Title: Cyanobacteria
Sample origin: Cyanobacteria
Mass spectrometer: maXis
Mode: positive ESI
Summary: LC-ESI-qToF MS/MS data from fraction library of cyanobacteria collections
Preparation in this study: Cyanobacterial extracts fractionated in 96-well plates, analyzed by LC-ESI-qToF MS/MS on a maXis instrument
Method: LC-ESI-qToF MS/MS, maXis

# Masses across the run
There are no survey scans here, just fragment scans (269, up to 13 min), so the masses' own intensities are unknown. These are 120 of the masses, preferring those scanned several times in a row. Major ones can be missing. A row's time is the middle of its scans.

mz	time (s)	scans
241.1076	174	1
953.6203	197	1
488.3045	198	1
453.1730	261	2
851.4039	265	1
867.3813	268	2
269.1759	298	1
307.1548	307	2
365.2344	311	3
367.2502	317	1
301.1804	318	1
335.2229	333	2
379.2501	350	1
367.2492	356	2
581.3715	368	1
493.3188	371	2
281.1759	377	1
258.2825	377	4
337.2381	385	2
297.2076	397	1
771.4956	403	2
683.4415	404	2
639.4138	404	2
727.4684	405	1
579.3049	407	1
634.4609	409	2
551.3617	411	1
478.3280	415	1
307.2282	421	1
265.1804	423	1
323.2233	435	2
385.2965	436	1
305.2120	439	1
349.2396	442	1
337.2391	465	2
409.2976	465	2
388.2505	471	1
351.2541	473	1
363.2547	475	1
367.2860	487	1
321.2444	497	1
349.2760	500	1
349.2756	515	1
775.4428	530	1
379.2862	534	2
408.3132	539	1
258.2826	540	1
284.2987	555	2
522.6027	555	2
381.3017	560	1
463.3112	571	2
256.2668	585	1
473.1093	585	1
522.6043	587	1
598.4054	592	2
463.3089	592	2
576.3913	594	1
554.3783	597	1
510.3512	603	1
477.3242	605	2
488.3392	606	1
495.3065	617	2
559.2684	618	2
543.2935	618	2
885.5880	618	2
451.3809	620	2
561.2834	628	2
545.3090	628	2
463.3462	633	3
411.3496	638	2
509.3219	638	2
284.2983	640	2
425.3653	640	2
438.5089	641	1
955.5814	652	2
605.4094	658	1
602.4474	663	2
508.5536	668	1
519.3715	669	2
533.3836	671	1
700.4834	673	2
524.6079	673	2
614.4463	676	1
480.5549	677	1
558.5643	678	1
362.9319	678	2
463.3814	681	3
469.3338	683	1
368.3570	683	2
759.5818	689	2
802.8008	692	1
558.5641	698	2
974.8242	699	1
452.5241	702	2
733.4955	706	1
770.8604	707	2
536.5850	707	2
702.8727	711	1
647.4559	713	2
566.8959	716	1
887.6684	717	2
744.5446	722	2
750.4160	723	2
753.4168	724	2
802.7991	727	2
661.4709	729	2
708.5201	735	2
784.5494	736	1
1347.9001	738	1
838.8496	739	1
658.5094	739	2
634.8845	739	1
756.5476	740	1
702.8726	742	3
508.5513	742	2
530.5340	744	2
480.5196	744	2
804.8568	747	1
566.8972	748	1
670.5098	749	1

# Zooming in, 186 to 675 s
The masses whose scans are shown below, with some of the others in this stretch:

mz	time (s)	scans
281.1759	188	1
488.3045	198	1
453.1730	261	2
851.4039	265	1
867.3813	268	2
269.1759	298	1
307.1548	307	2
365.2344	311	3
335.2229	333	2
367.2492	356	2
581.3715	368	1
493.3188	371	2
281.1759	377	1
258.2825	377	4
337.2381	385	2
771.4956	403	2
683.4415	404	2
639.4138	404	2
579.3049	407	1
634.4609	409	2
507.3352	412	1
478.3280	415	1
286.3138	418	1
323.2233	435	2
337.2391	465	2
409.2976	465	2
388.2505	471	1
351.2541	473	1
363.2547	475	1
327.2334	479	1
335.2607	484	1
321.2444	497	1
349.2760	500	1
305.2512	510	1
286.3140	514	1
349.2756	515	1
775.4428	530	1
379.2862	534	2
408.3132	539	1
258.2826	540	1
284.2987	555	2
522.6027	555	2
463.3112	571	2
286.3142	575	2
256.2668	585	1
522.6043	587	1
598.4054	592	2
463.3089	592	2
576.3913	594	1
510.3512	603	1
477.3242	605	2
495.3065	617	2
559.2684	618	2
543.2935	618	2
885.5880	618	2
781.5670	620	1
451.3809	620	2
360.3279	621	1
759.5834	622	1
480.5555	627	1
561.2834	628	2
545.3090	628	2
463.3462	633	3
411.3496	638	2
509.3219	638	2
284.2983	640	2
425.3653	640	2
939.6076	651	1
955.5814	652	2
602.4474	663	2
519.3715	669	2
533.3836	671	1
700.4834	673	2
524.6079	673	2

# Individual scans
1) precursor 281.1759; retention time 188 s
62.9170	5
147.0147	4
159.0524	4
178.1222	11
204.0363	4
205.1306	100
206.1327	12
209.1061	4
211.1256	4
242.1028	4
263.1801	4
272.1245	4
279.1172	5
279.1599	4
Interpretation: Best ion formula, uncertain: C16H25O4+. This scan alone may not settle the call. Much of the strong signal is not assigned to this ion.

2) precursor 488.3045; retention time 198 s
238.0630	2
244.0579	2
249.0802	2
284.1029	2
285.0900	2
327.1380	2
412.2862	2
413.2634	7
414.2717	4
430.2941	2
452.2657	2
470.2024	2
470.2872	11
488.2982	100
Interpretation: Best ion formula, uncertain: C26H43NNaO6+. This scan alone may not settle the call.
Annotated peaks:
  m/z 413.2634 C24H38NaO4+ (loss of C2H5NO2)
  m/z 470.2872 C26H41NNaO5+ (loss of H2O)
  m/z 488.2982 C26H43NNaO6+ precursor
Possible structures for C26H43NO6 [M+Na]+ (probability):
  glycocholic acid, CC(CCC(=O)NCC(=O)O)C1CCC2C3C(O)CC4CC(O)CCC4(C)C3CC(O)C12C 0.08
  CC(CCC(=O)O)C1CCC2C3C(O)CC4CC(OC(=O)CN)CCC4(C)C3CC(O)C12C 0.04
  none of these 0.88

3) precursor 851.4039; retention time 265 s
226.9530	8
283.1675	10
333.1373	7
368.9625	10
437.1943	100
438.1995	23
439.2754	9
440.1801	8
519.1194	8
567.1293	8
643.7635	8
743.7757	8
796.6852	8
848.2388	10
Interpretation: Best ion formula, uncertain: C48H60NaO12+. This scan alone may not settle the call.
Annotated peaks:
  m/z 333.1373 C11H25O11+
  m/z 567.1293 C30H24NaO10+

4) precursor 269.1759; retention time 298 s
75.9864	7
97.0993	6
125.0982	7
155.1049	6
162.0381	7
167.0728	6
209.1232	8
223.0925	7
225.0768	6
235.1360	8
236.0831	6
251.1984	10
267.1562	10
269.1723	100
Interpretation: Best ion formula, uncertain: C15H25O4+. This scan alone may not settle the call.

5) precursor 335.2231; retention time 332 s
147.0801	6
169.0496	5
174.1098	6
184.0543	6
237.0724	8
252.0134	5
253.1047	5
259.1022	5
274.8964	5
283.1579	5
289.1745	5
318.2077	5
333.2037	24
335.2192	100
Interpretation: Best ion formula, uncertain: C18H32NaO4+. This scan alone may not settle the call.

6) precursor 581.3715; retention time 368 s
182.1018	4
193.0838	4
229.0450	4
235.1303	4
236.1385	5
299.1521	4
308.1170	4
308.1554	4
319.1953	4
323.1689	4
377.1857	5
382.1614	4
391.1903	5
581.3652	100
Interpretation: Best ion formula, uncertain: C30H54NaO9+. Another ion of the same compound would help confirm this.

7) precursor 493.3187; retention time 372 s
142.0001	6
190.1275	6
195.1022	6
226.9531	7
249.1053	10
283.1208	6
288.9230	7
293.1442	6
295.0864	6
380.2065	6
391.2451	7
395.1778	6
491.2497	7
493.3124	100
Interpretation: Best ion formula, uncertain: C26H46NaO7+. Another ion of the same compound would help confirm this.

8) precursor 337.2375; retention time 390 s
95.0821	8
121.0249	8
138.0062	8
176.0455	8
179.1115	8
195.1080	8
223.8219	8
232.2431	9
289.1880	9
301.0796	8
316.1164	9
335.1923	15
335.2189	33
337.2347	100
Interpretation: Best ion formula, uncertain: C18H34NaO4+. This scan alone may not settle the call.

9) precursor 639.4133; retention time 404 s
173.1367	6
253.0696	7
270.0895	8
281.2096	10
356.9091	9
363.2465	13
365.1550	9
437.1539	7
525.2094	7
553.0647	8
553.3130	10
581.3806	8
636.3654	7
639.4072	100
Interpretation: Best ion formula, uncertain: C33H60NaO10+. Another ion of the same compound would help confirm this.

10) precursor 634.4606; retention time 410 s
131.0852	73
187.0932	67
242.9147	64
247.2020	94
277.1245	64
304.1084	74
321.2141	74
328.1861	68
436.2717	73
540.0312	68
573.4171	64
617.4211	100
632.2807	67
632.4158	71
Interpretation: Best ion formula, uncertain: C33H64NO10+. This scan alone may not settle the call. Much of the strong signal is not assigned to this ion.

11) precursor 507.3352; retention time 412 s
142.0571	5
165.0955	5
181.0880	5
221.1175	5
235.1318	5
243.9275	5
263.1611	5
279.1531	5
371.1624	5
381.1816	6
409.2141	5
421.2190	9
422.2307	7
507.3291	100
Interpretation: Best ion formula, uncertain: C27H48NaO7+. Another ion of the same compound would help confirm this.

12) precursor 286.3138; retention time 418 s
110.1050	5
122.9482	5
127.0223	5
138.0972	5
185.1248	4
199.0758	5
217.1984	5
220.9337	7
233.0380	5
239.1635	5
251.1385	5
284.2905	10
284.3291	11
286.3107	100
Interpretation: Best ion formula, uncertain: C18H40NO+. This scan alone may not settle the call.

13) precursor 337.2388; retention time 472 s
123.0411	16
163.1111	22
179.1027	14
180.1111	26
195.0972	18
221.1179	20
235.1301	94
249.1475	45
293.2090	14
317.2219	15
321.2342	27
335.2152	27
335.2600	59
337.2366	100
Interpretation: Best ion formula, uncertain: C20H33O4+.

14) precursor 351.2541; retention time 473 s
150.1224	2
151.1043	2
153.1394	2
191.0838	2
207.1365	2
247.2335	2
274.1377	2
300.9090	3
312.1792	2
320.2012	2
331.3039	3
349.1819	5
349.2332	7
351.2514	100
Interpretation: Best ion formula, uncertain: C21H35O4+. This scan alone may not settle the call.

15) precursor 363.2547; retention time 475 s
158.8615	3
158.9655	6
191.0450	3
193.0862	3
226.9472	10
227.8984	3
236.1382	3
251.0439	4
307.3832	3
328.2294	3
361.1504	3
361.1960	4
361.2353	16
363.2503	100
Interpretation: Best ion formula, uncertain: C20H36NaO4+. This scan alone may not settle the call.

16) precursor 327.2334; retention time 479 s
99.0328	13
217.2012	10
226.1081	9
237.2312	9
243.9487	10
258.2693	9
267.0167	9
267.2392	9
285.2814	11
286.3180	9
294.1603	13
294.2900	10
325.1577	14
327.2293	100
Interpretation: Best ion formula, uncertain: C20H32NaO2+. Another ion of the same compound would help confirm this.

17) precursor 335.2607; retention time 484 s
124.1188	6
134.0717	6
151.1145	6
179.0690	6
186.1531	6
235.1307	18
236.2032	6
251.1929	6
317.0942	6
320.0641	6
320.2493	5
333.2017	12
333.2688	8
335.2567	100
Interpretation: Best ion formula, uncertain: C21H35O3+. This scan alone may not settle the call.

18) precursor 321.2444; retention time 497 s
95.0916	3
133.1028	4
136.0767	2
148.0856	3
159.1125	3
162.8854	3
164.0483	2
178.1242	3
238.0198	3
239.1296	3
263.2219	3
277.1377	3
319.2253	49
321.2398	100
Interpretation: Best ion formula, uncertain: C20H33O3+. This scan alone may not settle the call.

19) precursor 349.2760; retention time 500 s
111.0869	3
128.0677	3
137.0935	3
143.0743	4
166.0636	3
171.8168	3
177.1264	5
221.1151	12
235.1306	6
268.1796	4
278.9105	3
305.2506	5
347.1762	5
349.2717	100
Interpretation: Best ion formula, uncertain: C22H37O3+. This scan alone may not settle the call.

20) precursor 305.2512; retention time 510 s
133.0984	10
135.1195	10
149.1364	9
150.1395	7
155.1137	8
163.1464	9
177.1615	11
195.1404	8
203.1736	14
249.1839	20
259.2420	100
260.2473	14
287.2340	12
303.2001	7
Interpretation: Best ion formula, uncertain: C20H33O2+. This scan alone may not settle the call.
Annotated peaks:
  m/z 163.1464 C12H19+ (loss of C8H14O2)
  m/z 249.1839 C16H25O2+ (loss of C4H8)
  m/z 259.2420 C19H31+ (loss of CH2O2)
  m/z 287.2340 C20H31O+ (loss of H2O)
Possible structures for C20H32O2 [M+H]+ (probability):
  8-Abietenic acid, CC(C)C1CCC2=C(CCC3C(C)(C(=O)O)CCCC23C)C1 0.12
  Copalic acid, C=C1CCC2C(C)(C)CCCC2(C)C1CCC(C)=CC(=O)O 0.08
  Dihydroisopimaric acid, CCC1(C)CCC2C(=CCC3C(C)(C(=O)O)CCCC23C)C1 0.03
  none of these 0.77

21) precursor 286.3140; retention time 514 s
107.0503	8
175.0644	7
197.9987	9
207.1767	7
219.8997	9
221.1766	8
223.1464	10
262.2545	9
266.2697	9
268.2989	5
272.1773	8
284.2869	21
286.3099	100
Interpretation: Best ion formula, uncertain: C18H40NO+. This scan alone may not settle the call.

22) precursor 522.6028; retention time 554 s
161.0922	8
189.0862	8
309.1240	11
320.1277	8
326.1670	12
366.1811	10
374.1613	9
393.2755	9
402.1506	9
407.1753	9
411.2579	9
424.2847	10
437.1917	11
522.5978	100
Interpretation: Best ion formula, uncertain: C36H76N+. This scan alone may not settle the call.

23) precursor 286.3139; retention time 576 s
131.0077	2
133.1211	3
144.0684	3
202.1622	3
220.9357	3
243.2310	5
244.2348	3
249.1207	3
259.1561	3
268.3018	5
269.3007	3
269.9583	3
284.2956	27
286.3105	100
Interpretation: Composition C18H40NO+; not identified further. This scan alone may not settle the call.

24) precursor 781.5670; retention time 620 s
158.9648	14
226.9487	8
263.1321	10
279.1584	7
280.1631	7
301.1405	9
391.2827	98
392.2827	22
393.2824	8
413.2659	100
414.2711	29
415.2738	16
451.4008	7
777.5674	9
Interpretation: Best ion formula, uncertain: C48H77O8+. Another ion of the same compound would help confirm this.
Annotated peaks:
  m/z 279.1584 C16H23O4+
  m/z 301.1405 C18H21O4+
  m/z 391.2827 C24H39O4+
  m/z 413.2659 C26H37O4+

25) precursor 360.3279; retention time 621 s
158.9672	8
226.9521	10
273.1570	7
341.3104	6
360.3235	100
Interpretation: Best ion formula, uncertain: C22H43NNaO+. Another ion of the same compound would help confirm this.

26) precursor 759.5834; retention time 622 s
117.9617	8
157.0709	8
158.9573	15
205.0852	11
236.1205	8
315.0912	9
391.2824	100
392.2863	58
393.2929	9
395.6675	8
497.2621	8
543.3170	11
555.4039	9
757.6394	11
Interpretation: Best ion formula, uncertain: C44H80NaO8+. This scan alone may not settle the call.
Annotated peaks:
  m/z 393.2929 C22H42NaO4+
  m/z 555.4039 C33H56NaO5+

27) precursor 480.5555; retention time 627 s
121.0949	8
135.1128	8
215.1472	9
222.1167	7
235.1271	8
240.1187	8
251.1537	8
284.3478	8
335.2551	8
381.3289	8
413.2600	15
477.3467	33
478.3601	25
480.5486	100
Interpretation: Best ion formula, uncertain: C33H70N+. This scan alone may not settle the call.

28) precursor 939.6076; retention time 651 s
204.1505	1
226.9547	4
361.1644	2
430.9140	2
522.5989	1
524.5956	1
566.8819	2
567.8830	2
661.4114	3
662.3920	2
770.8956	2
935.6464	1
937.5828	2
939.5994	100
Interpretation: Best ion formula, uncertain: C56H84NaO10+. Another ion of the same compound would help confirm this.

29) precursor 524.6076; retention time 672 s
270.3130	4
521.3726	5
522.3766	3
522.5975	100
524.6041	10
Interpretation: Likely inorganic or metal-containing ion.

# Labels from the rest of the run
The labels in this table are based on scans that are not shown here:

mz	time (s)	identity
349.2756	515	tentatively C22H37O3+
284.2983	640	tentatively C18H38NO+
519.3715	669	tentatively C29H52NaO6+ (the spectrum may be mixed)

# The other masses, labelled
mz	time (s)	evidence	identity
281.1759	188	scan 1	tentatively C16H25O4+ (the spectrum may be mixed)
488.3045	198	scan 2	tentatively C26H43NNaO6+
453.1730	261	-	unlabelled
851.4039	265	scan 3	tentatively C48H60NaO12+
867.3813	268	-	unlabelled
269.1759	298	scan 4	tentatively C15H25O4+
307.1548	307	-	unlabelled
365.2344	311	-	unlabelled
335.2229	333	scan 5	tentatively C18H32NaO4+
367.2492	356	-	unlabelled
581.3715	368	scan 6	tentatively C30H54NaO9+
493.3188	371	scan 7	tentatively C26H46NaO7+
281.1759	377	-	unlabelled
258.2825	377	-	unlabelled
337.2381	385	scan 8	tentatively C18H34NaO4+
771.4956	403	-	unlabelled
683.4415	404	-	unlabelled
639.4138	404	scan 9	tentatively C33H60NaO10+
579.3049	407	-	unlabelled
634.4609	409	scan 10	tentatively C33H64NO10+ (the spectrum may be mixed)
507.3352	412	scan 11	tentatively C27H48NaO7+
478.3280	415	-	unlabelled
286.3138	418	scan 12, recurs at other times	tentatively C18H40NO+ (perhaps background, or a peak's tail)
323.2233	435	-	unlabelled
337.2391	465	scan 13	tentatively C20H33O4+
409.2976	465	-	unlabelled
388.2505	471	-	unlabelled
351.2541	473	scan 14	tentatively C21H35O4+
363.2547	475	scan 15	tentatively C20H36NaO4+
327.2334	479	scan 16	tentatively C20H32NaO2+
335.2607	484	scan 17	tentatively C21H35O3+
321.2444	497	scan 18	tentatively C20H33O3+
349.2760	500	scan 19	tentatively C22H37O3+
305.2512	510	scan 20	tentatively C20H33O2+
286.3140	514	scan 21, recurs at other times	tentatively C18H40NO+ (perhaps background, or a peak's tail)
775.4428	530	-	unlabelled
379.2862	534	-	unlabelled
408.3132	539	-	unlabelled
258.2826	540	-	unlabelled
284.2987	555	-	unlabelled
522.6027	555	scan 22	tentatively C36H76N+
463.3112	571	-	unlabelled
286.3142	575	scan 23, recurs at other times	probably C18H40NO+ (perhaps background, or a peak's tail)
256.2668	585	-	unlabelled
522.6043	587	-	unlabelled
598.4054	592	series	likely an ethoxylated polymer, one of a series with steps of C2H4O
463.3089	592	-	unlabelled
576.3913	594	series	likely an ethoxylated polymer, one of a series with steps of C2H4O
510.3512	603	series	likely an ethoxylated polymer, one of a series with steps of C2H4O
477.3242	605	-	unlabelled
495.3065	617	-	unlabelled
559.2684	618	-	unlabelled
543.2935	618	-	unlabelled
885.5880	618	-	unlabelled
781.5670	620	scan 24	tentatively C48H77O8+
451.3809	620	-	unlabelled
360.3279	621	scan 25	tentatively C22H43NNaO+
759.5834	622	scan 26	tentatively C44H80NaO8+
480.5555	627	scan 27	tentatively C33H70N+
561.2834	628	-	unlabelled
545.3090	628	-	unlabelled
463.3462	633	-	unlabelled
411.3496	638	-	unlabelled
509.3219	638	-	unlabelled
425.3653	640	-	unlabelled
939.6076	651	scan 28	tentatively C56H84NaO10+
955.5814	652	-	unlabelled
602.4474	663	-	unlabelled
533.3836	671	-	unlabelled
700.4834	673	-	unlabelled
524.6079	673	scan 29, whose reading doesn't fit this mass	unlabelled